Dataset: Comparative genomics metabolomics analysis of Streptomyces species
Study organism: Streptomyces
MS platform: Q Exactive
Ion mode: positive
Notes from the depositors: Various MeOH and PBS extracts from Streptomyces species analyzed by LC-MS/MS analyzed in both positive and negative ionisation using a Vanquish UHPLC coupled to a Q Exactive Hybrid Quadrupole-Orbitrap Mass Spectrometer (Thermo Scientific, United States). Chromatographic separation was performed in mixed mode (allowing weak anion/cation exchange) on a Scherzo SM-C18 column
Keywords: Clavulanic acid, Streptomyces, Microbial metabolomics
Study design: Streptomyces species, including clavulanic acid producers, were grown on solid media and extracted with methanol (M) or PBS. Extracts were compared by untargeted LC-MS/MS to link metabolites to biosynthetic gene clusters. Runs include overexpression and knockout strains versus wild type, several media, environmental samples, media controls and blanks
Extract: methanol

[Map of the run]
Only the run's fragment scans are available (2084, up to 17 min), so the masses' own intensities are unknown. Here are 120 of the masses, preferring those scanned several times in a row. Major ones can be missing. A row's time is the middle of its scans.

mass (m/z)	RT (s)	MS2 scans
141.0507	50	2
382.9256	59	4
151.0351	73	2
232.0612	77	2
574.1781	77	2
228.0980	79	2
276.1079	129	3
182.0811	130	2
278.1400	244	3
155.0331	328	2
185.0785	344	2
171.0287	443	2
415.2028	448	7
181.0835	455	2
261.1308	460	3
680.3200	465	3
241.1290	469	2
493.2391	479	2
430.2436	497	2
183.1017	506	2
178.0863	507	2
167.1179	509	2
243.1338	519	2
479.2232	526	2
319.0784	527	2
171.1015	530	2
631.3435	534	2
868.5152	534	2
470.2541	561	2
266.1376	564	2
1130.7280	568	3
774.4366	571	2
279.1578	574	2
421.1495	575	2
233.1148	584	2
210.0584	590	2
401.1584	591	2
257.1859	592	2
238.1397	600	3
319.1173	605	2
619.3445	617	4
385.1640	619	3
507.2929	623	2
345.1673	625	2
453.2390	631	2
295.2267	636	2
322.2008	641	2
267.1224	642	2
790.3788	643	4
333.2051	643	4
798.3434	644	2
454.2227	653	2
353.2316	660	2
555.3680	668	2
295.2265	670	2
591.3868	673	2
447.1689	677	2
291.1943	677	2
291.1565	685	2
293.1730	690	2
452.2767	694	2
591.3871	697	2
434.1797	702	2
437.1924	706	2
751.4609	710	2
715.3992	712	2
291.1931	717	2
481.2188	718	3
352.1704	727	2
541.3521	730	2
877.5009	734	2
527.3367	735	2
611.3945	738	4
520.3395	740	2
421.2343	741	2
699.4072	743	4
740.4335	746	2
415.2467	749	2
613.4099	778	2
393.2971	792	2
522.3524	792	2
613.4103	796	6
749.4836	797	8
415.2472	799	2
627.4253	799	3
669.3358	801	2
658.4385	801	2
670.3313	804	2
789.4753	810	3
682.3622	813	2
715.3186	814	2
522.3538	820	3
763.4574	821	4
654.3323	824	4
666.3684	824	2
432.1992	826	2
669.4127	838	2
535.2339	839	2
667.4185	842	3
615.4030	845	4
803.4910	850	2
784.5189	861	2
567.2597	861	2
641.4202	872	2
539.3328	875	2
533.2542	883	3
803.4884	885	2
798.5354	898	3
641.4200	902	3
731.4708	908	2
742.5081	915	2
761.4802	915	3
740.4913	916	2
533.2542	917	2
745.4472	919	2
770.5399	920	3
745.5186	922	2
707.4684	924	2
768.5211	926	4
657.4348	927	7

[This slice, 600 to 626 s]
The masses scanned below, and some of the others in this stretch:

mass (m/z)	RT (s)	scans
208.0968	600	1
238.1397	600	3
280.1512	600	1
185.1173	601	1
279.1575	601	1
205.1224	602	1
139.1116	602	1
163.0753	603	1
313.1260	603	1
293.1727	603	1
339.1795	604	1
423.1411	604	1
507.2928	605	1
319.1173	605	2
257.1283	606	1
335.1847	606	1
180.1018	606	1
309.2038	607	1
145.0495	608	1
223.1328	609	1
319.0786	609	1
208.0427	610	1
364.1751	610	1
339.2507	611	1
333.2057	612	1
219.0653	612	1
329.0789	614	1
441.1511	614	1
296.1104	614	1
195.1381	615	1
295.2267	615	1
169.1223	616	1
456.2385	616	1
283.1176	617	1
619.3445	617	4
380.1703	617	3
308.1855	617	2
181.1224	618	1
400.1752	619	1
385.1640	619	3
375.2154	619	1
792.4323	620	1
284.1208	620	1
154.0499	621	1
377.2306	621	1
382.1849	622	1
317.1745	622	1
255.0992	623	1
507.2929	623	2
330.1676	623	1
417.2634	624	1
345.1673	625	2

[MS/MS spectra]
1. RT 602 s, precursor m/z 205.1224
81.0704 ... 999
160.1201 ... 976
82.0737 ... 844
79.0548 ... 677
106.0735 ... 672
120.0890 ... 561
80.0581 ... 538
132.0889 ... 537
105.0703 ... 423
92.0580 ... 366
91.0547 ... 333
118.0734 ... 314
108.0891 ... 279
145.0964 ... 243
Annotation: Best ion formula, uncertain: C13H17O2+. Some main peaks are unassigned, so the spectrum may be mixed.

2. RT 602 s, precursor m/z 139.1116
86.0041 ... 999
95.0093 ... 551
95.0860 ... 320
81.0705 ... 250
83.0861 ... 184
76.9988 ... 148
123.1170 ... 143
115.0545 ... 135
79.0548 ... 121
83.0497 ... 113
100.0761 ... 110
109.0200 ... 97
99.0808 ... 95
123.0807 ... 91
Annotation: The ion is C9H15O+. Some main peaks are unassigned, so the spectrum may be mixed.

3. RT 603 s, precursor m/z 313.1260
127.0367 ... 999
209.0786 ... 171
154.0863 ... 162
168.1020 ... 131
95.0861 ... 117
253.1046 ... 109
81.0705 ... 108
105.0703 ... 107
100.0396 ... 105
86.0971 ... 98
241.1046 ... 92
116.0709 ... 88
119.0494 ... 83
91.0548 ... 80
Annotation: Neutral losses: C2H4O2 to 253.1046. Low-mass fragments fit 154.0863 C8H12NO2+, 116.0709 C5H10NO2+, 105.0703 C8H9+, 100.0396 C4H6NO2+, 95.0861 C7H11+, 91.0548 C7H7+, 86.0971 C5H12N+, 81.0705 C6H9+. No confident formula. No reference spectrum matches.

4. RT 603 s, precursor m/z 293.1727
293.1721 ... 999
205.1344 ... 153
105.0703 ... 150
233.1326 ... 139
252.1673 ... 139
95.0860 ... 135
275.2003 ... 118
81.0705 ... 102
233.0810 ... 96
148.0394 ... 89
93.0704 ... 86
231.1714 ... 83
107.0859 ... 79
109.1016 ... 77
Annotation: Low-mass fragments fit 109.1016 C8H13+, 107.0859 C8H11+, 95.0860 C7H11+, 93.0704 C7H9+, 81.0705 C6H9+. No confident formula. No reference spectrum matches.

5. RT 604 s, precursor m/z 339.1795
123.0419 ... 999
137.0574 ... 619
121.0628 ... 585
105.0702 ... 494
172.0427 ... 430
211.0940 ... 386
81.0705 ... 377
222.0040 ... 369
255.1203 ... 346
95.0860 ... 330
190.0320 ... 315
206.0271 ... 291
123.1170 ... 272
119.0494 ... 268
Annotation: Low-mass fragments fit 123.1170 C9H15+, 105.0702 C8H9+, 95.0860 C7H11+, 81.0705 C6H9+. No confident formula. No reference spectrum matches.

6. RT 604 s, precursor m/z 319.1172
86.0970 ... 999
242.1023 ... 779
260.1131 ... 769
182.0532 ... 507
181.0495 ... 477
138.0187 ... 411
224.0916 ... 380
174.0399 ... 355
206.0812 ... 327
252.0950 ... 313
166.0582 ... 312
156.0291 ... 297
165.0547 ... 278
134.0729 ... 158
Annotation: Low-mass fragments fit 86.0970 C5H12N+. No confident formula. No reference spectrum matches.

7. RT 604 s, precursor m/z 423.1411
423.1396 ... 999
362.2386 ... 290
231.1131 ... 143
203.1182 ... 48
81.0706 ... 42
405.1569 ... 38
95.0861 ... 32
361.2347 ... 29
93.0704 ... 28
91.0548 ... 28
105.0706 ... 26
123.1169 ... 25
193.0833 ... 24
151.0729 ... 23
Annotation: Low-mass fragments fit 123.1169 C9H15+, 105.0706 C8H9+, 95.0861 C7H11+, 93.0704 C7H9+, 91.0548 C7H7+, 81.0706 C6H9+. No confident formula. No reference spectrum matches.

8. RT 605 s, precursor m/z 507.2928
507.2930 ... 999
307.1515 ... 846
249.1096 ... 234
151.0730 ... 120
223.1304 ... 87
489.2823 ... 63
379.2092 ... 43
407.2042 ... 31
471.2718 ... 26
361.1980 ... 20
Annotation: C26H44NaO8+; most likely C26H44O8 as [M+Na]+. No structure assigned. Confidence 0.98.
Peak formulas, by exact mass:
- m/z 151.0730 C7H12NaO2+
- m/z 223.1304 C11H20NaO3+
- m/z 249.1096 C12H18NaO4+
- m/z 307.1515 C15H24NaO5+
- m/z 379.2092 C19H32NaO6+
- m/z 489.2823 C26H42NaO7+ loss of H2O
- m/z 507.2930 C26H44NaO8+ (precursor)

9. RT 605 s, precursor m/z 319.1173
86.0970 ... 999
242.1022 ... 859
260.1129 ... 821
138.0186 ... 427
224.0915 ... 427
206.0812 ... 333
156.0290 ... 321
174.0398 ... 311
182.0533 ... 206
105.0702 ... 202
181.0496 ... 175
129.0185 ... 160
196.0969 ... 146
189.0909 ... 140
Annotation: Low-mass fragments fit 129.0185 C5H5O4+, 105.0702 C8H9+, 86.0970 C5H12N+. No confident formula. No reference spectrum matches.

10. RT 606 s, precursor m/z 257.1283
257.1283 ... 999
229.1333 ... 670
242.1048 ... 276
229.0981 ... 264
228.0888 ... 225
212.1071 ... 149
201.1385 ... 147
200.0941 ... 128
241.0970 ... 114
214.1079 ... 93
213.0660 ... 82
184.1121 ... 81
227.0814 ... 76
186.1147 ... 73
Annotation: The ion is C15H17N2O2+. Confidence 1.00.
Peak formulas, by exact mass:
- m/z 184.1121 C13H14N+ loss of C2H3NO2
- m/z 186.1147 C12H14N2+•
- m/z 200.0941 C12H12N2O+•
- m/z 201.1385 C13H17N2+ loss of C2O2
- m/z 212.1071 C14H14NO+ loss of CH3NO
- m/z 213.0660 C12H9N2O2+ loss of C3H8
- m/z 227.0814 C13H11N2O2+ loss of C2H6
- m/z 229.0981 C13H13N2O2+ loss of C2H4
- m/z 229.1333 C14H17N2O+ loss of CO
- m/z 241.0970 C14H13N2O2+ loss of CH4
- m/z 242.1048 C14H14N2O2+•
- m/z 257.1283 C15H17N2O2+ (precursor)

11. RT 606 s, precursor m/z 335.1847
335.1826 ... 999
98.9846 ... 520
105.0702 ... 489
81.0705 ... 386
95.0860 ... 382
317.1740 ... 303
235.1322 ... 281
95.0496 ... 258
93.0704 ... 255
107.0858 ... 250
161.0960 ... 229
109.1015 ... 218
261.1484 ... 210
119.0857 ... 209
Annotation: Neutral losses: H2O to 317.1740. Low-mass fragments fit 119.0857 C9H11+, 109.1015 C8H13+, 107.0858 C8H11+, 105.0702 C8H9+, 95.0860 C7H11+, 95.0496 C6H7O+, 93.0704 C7H9+, 81.0705 C6H9+. No confident formula. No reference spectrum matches.

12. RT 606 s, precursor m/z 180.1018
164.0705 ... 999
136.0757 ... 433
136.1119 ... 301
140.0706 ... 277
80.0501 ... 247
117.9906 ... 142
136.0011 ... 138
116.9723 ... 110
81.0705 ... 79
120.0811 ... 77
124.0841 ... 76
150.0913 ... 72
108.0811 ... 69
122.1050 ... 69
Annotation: The ion is C10H14NO2+. Confidence 0.99.
Peak formulas, by exact mass:
- m/z 80.0501 C5H6N+
- m/z 81.0705 C6H9+ loss of C4H5NO2
- m/z 108.0811 C7H10N+ loss of C3H4O2
- m/z 120.0811 C8H10N+ loss of C2H4O2
- m/z 136.0757 C8H10NO+ loss of C2H4O
- m/z 136.1119 C9H14N+ loss of CO2
- m/z 140.0706 C7H10NO2+ loss of C3H4
- m/z 150.0913 C9H12NO+ loss of CH2O
- m/z 164.0705 C9H10NO2+ loss of CH4

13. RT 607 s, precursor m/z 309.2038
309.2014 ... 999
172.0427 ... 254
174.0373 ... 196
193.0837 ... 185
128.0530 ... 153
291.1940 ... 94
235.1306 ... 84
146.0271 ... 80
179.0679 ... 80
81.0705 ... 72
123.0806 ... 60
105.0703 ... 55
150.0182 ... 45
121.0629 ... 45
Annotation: Neutral losses: H2O to 291.1940. Low-mass fragments fit 105.0703 C8H9+, 81.0705 C6H9+. No confident formula. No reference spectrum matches.

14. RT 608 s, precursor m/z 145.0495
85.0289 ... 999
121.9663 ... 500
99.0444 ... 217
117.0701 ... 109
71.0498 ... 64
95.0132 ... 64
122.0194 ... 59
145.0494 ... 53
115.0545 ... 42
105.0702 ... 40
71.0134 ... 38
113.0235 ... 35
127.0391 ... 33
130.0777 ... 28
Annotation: The ion is C6H9O4+. Confidence 1.00.
Peak formulas, by exact mass:
- m/z 71.0498 C4H7O+ loss of C2H2O3
- m/z 85.0289 C4H5O2+ loss of C2H4O2
- m/z 95.0132 C5H3O2+
- m/z 99.0444 C5H7O2+ loss of CH2O2
- m/z 145.0494 C6H9O4+ (precursor)

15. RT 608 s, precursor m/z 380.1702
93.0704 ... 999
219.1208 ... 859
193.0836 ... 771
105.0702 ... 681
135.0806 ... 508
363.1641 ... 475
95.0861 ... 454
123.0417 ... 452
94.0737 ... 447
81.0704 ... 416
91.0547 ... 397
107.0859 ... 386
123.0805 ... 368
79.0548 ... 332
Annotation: Best ion formula, uncertain: C19H26NO7+. Confidence 0.77.
Peak formulas, by exact mass:
- m/z 79.0548 C6H7+
- m/z 81.0704 C6H9+
- m/z 91.0547 C7H7+
- m/z 93.0704 C7H9+
- m/z 95.0861 C7H11+
- m/z 105.0702 C8H9+
- m/z 107.0859 C8H11+
- m/z 123.0805 C8H11O+
- m/z 135.0806 C9H11O+

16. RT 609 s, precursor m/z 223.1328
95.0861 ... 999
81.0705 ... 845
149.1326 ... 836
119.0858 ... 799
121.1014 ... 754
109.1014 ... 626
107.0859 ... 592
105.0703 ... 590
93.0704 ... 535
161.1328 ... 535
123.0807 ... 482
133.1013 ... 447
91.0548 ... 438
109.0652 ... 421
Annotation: The ion is C13H19O3+. Confidence 0.99.
Peak formulas, by exact mass:
- m/z 81.0705 C6H9+
- m/z 91.0548 C7H7+
- m/z 93.0704 C7H9+
- m/z 95.0861 C7H11+
- m/z 105.0703 C8H9+
- m/z 107.0859 C8H11+
- m/z 109.0652 C7H9O+
- m/z 109.1014 C8H13+
- m/z 119.0858 C9H11+
- m/z 121.1014 C9H13+
- m/z 123.0807 C8H11O+
- m/z 133.1013 C10H13+ loss of C3H6O3
- m/z 149.1326 C11H17+ loss of C2H2O3
- m/z 161.1328 C12H17+ loss of CH2O3

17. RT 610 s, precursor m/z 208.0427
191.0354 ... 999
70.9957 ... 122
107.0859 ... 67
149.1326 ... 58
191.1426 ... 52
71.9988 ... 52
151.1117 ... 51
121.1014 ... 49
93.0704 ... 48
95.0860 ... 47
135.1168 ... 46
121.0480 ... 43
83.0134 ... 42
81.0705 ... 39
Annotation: Best ion formula, uncertain: C10H10NO2S+. Some main peaks are unassigned, so the spectrum may be mixed.

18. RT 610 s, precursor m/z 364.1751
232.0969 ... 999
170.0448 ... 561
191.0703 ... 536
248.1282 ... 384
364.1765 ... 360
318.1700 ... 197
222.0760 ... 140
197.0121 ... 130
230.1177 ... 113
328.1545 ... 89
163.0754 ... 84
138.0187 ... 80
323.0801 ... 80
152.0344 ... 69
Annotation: C19H26NO6+; most likely C19H25NO6 as [M+H]+. No structure assigned. Confidence 0.82.
Structure candidates for C19H25NO6 [M+H]+, most likely first:
- CC=CC=CC=CC(O)=C1C(=O)C(CC(O)(C(=O)O)C(C)C)N(C)C1=O (in silico): 0.19
- not listed: 0.81
Peak formulas, by exact mass:
- m/z 138.0187 C6H4NO3+
- m/z 152.0344 C7H6NO3+
- m/z 163.0754 C10H11O2+
- m/z 170.0448 C7H8NO4+
- m/z 191.0703 C11H11O3+
- m/z 222.0760 C11H12NO4+
- m/z 230.1177 C14H16NO2+
- m/z 232.0969 C13H14NO3+
- m/z 248.1282 C14H18NO3+
- m/z 318.1700 C18H24NO4+ loss of CH2O2
- m/z 328.1545 C19H22NO4+ loss of 2 H2O
- m/z 364.1765 C19H26NO6+ (precursor)

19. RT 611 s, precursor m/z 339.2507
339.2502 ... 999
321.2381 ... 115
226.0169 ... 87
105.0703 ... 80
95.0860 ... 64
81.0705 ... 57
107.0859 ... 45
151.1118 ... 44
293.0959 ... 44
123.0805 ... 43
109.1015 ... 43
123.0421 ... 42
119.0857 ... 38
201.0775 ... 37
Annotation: Low-mass fragments fit 123.0805 C8H11O+, 119.0857 C9H11+, 109.1015 C8H13+, 107.0859 C8H11+, 105.0703 C8H9+, 95.0860 C7H11+, 81.0705 C6H9+. No confident formula. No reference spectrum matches.

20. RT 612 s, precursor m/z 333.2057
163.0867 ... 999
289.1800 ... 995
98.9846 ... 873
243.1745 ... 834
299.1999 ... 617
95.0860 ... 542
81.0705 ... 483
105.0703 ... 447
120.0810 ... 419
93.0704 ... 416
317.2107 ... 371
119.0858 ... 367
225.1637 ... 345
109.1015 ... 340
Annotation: Low-mass fragments fit 120.0810 C8H10N+, 119.0858 C9H11+, 109.1015 C8H13+, 105.0703 C8H9+, 95.0860 C7H11+, 93.0704 C7H9+, 81.0705 C6H9+. No confident formula. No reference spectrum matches.

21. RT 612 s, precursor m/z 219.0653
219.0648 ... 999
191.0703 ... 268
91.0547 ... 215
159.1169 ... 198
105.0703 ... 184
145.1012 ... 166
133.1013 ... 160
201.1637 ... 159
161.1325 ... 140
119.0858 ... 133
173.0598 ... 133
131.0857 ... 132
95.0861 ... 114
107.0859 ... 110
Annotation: The ion is C12H11O4+.

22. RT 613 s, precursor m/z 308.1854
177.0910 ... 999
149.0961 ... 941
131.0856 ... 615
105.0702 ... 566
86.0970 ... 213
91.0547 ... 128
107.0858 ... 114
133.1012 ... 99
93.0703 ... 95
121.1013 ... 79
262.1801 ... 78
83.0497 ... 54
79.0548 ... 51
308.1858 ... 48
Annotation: [M+H]+ of C-7-methyl substituted CFA-Ile (C17H25NO4); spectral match. C(=O)(O)C(NC(=O)C1=CC(C)CC2C(=O)CCC12)C(C)CC Stereochemistry is not determined.
Peak formulas, by exact mass:
- m/z 79.0548 C6H7+
- m/z 83.0497 C5H7O+
- m/z 86.0970 C5H12N+
- m/z 91.0547 C7H7+
- m/z 93.0703 C7H9+
- m/z 105.0702 C8H9+
- m/z 107.0858 C8H11+
- m/z 121.1013 C9H13+
- m/z 131.0856 C10H11+
- m/z 133.1012 C10H13+
- m/z 149.0961 C10H13O+
- m/z 177.0910 C11H13O2+
- m/z 262.1801 C16H24NO2+ loss of CH2O2
- m/z 308.1858 C17H26NO4+ (precursor)

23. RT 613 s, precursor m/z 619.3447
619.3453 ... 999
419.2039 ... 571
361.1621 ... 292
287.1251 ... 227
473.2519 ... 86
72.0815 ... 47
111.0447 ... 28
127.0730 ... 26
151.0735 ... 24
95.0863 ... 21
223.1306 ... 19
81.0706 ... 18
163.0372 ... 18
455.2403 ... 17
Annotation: C32H52NaO10+; most likely C32H52O10 as [M+Na]+. No structure assigned. Confidence 0.88.
Peak formulas, by exact mass:
- m/z 111.0447 C6H7O2+
- m/z 127.0730 C5H12NaO2+
- m/z 151.0735 C7H12NaO2+
- m/z 361.1621 C18H26NaO6+
- m/z 419.2039 C21H32NaO7+
- m/z 473.2519 C25H38NaO7+
- m/z 619.3453 C32H52NaO10+ (precursor)

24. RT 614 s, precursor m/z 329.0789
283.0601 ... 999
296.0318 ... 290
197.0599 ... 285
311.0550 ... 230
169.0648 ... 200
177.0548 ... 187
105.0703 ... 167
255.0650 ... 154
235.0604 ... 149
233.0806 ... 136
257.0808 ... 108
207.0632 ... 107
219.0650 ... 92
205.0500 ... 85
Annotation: Reads as calcium adduct ion (CaC12H19NO7+). Confidence 0.53.

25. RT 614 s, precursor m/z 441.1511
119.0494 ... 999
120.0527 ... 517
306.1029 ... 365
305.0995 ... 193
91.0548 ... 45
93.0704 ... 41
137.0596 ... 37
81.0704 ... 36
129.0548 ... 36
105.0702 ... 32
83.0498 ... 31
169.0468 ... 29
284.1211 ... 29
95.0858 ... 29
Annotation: C22H26NaO8+; most likely C22H26O8 as [M+Na]+. No structure assigned. Confidence 0.93. Likely class: Benzene and substituted derivatives.
Peak formulas, by exact mass:
- m/z 91.0548 C7H7+
- m/z 93.0704 C7H9+
- m/z 119.0494 C8H7O+
- m/z 305.0995 C14H18NaO6+

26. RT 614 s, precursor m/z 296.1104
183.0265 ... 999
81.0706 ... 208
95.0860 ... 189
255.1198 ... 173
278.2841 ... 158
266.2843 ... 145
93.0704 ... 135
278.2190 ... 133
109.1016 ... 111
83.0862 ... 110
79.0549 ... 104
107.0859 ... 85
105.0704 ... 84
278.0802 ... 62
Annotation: Best ion formula, uncertain: C12H19NNaO6+. Another ion of the same compound would help confirm this. Confidence 0.85.
Peak formulas, by exact mass:
- m/z 79.0549 C6H7+
- m/z 81.0706 C6H9+
- m/z 83.0862 C6H11+
- m/z 93.0704 C7H9+
- m/z 95.0860 C7H11+
- m/z 105.0704 C8H9+
- m/z 107.0859 C8H11+
- m/z 109.1016 C8H13+
- m/z 183.0265 C6H8NaO5+

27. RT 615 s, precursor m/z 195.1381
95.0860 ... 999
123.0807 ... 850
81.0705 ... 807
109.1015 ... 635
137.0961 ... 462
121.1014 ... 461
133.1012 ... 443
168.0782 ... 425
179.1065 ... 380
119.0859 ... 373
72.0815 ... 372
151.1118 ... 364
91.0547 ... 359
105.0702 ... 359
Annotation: Low-mass fragments fit 151.1118 C10H15O+, 137.0961 C9H13O+, 133.1012 C10H13+, 123.0807 C8H11O+, 121.1014 C9H13+, 119.0859 C9H11+, 109.1015 C8H13+, 105.0702 C8H9+, 95.0860 C7H11+, 91.0547 C7H7+, 81.0705 C6H9+, 72.0815 C4H10N+. No confident formula. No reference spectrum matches.

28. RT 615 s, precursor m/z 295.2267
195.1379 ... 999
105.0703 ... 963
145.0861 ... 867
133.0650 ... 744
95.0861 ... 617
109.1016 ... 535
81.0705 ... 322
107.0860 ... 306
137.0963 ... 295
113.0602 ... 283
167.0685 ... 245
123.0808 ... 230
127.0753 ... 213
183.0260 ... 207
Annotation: The ion is C18H31O3+. Confidence 0.96.
Peak formulas, by exact mass:
- m/z 81.0705 C6H9+
- m/z 95.0861 C7H11+
- m/z 105.0703 C8H9+
- m/z 107.0860 C8H11+
- m/z 109.1016 C8H13+
- m/z 113.0602 C6H9O2+
- m/z 123.0808 C8H11O+
- m/z 127.0753 C7H11O2+
- m/z 133.0650 C9H9O+
- m/z 137.0963 C9H13O+
- m/z 145.0861 C7H13O3+
- m/z 195.1379 C12H19O2+

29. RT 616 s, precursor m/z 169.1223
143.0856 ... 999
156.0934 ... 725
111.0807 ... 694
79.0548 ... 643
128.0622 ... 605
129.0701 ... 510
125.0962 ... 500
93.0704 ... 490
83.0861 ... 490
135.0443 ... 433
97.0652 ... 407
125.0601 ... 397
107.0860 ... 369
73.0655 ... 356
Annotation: C10H17O2+; most likely C10H16O2 as [M+H]+. No structure assigned. Confidence 0.95.
Peak formulas, by exact mass:
- m/z 73.0655 C4H9O+ loss of C6H8O
- m/z 79.0548 C6H7+ loss of C4H10O2
- m/z 83.0861 C6H11+ loss of C4H6O2
- m/z 93.0704 C7H9+ loss of C3H8O2
- m/z 97.0652 C6H9O+ loss of C4H8O
- m/z 107.0860 C8H11+ loss of C2H6O2
- m/z 111.0807 C7H11O+ loss of C3H6O
- m/z 125.0601 C7H9O2+ loss of C3H8
- m/z 125.0962 C8H13O+ loss of C2H4O

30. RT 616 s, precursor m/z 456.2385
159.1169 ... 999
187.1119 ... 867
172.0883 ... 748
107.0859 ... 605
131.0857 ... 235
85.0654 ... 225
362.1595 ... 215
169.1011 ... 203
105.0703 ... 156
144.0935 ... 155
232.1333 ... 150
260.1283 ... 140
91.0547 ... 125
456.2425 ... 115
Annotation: The ion is C26H34NO6+. A better scan would help confirm this. Confidence 0.91.
Structure candidates for C26H33NO6 [M+H]+, most likely first:
- COC1C=CC=CC=CCC(O)C(C)C(O)C(C)=CCCC2=CC(=O)C=C(NC(=O)C1)C2=O: 0.16
- not listed: 0.84
Peak formulas, by exact mass:
- m/z 85.0654 C5H9O+
- m/z 91.0547 C7H7+
- m/z 105.0703 C8H9+
- m/z 107.0859 C8H11+
- m/z 131.0857 C10H11+
- m/z 144.0935 C11H12+•
- m/z 159.1169 C12H15+
- m/z 169.1011 C13H13+
- m/z 172.0883 C12H12O+•
- m/z 187.1119 C13H15O+
- m/z 232.1333 C14H18NO2+
- m/z 260.1283 C15H18NO3+
- m/z 456.2425 C26H34NO6+ (precursor)

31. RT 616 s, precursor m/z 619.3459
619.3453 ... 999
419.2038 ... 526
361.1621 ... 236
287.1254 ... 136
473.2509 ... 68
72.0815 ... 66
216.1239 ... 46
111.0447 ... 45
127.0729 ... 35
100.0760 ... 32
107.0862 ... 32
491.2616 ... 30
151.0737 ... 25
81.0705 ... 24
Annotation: C32H52NaO10+; most likely C32H52O10 as [M+Na]+. No structure assigned. Confidence 0.87.
Peak formulas, by exact mass:
- m/z 81.0705 C6H9+
- m/z 107.0862 C8H11+
- m/z 111.0447 C6H7O2+
- m/z 127.0729 C5H12NaO2+
- m/z 151.0737 C7H12NaO2+
- m/z 287.1254 C15H20NaO4+
- m/z 361.1621 C18H26NaO6+
- m/z 419.2038 C21H32NaO7+
- m/z 473.2509 C25H38NaO7+
- m/z 491.2616 C25H40NaO8+
- m/z 619.3453 C32H52NaO10+ (precursor)

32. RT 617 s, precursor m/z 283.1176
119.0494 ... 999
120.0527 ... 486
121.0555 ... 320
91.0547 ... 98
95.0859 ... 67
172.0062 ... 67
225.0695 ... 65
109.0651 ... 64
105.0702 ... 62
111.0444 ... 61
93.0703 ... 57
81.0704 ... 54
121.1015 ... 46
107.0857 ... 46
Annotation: C14H19O6+; most likely C14H18O6 as [M+H]+. No structure assigned. Confidence 0.87. Likely class: Benzene and substituted derivatives.
Peak formulas, by exact mass:
- m/z 81.0704 C6H9+
- m/z 91.0547 C7H7+
- m/z 93.0703 C7H9+
- m/z 95.0859 C7H11+
- m/z 105.0702 C8H9+
- m/z 107.0857 C8H11+
- m/z 109.0651 C7H9O+
- m/z 111.0444 C6H7O2+
- m/z 119.0494 C8H7O+
- m/z 121.1015 C9H13+

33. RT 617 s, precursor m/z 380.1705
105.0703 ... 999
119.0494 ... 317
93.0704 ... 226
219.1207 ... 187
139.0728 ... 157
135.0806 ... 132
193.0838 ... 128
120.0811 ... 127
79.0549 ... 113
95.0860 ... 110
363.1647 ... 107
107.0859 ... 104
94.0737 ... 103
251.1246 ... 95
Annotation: Best ion formula, uncertain: C19H26NO7+. Confidence 0.77.
Peak formulas, by exact mass:
- m/z 79.0549 C6H7+
- m/z 93.0704 C7H9+
- m/z 95.0860 C7H11+
- m/z 105.0703 C8H9+
- m/z 107.0859 C8H11+
- m/z 119.0494 C8H7O+
- m/z 120.0811 C8H10N+
- m/z 135.0806 C9H11O+

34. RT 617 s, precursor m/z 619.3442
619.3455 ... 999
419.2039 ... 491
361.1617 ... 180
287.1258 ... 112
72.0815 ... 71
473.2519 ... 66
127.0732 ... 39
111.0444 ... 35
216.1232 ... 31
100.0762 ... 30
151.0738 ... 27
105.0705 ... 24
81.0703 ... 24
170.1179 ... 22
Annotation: C32H52NaO10+; most likely C32H52O10 as [M+Na]+. No structure assigned. A better scan would help confirm this. Confidence 0.84.
Peak formulas, by exact mass:
- m/z 81.0703 C6H9+
- m/z 105.0705 C8H9+
- m/z 111.0444 C6H7O2+
- m/z 127.0732 C5H12NaO2+
- m/z 151.0738 C7H12NaO2+
- m/z 287.1258 C15H20NaO4+
- m/z 419.2039 C21H32NaO7+
- m/z 473.2519 C25H38NaO7+
- m/z 619.3455 C32H52NaO10+ (precursor)

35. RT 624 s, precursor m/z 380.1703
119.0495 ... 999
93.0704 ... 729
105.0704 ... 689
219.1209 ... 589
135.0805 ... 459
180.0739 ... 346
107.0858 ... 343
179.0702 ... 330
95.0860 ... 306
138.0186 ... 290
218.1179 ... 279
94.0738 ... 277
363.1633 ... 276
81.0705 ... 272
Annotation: Best ion formula, uncertain: C19H26NO7+. Confidence 0.77.
Peak formulas, by exact mass:
- m/z 81.0705 C6H9+
- m/z 93.0704 C7H9+
- m/z 95.0860 C7H11+
- m/z 105.0704 C8H9+
- m/z 107.0858 C8H11+
- m/z 119.0495 C8H7O+
- m/z 135.0805 C9H11O+
- m/z 138.0186 C6H4NO3+
- m/z 179.0702 C10H11O3+
- m/z 218.1179 C13H16NO2+

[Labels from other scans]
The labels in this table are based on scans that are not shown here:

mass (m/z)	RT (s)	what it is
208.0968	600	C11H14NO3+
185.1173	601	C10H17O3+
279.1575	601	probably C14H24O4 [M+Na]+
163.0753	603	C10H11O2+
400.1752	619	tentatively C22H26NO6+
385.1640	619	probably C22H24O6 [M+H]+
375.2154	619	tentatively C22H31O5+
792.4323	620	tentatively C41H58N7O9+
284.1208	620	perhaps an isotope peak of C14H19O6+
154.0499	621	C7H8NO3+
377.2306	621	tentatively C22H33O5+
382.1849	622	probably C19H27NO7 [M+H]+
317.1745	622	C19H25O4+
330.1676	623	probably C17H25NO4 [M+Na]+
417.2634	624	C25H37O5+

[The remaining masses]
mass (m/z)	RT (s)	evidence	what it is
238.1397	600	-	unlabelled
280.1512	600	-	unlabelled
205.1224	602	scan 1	tentatively C13H17O2+ (the spectrum may be mixed)
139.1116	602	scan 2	probably C9H15O+ (the spectrum may be mixed)
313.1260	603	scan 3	unlabelled
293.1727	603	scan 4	unlabelled
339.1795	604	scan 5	unlabelled
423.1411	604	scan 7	unlabelled
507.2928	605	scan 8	probably C26H44O8 [M+Na]+
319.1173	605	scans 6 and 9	unlabelled
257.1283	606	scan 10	C15H17N2O2+
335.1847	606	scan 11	unlabelled
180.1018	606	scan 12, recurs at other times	C10H14NO2+ (perhaps background, or a peak's tail)
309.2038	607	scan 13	unlabelled
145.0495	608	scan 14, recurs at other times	C6H9O4+ (perhaps background, or a peak's tail)
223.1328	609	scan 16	C13H19O3+
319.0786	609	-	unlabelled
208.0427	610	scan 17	tentatively C10H10NO2S+ (the spectrum may be mixed)
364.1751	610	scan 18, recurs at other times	probably C19H25NO6 [M+H]+ (perhaps background, or a peak's tail)
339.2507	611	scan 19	unlabelled
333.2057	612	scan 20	unlabelled
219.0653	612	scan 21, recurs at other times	probably C12H11O4+ (perhaps background, or a peak's tail)
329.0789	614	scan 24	probably a calcium adduct ion
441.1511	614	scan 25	probably C22H26O8 [M+Na]+
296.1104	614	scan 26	tentatively C12H19NNaO6+
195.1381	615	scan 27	unlabelled
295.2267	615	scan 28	C18H31O3+
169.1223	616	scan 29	probably C10H16O2 [M+H]+
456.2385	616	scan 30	probably C26H34NO6+
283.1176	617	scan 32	probably C14H18O6 [M+H]+
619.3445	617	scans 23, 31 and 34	probably C32H52O10 [M+Na]+
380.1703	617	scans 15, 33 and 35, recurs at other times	tentatively C19H26NO7+ (perhaps background, or a peak's tail)
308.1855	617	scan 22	putatively C-7-methyl substituted CFA-Ile or an isomer, C17H25NO4 [M+H]+
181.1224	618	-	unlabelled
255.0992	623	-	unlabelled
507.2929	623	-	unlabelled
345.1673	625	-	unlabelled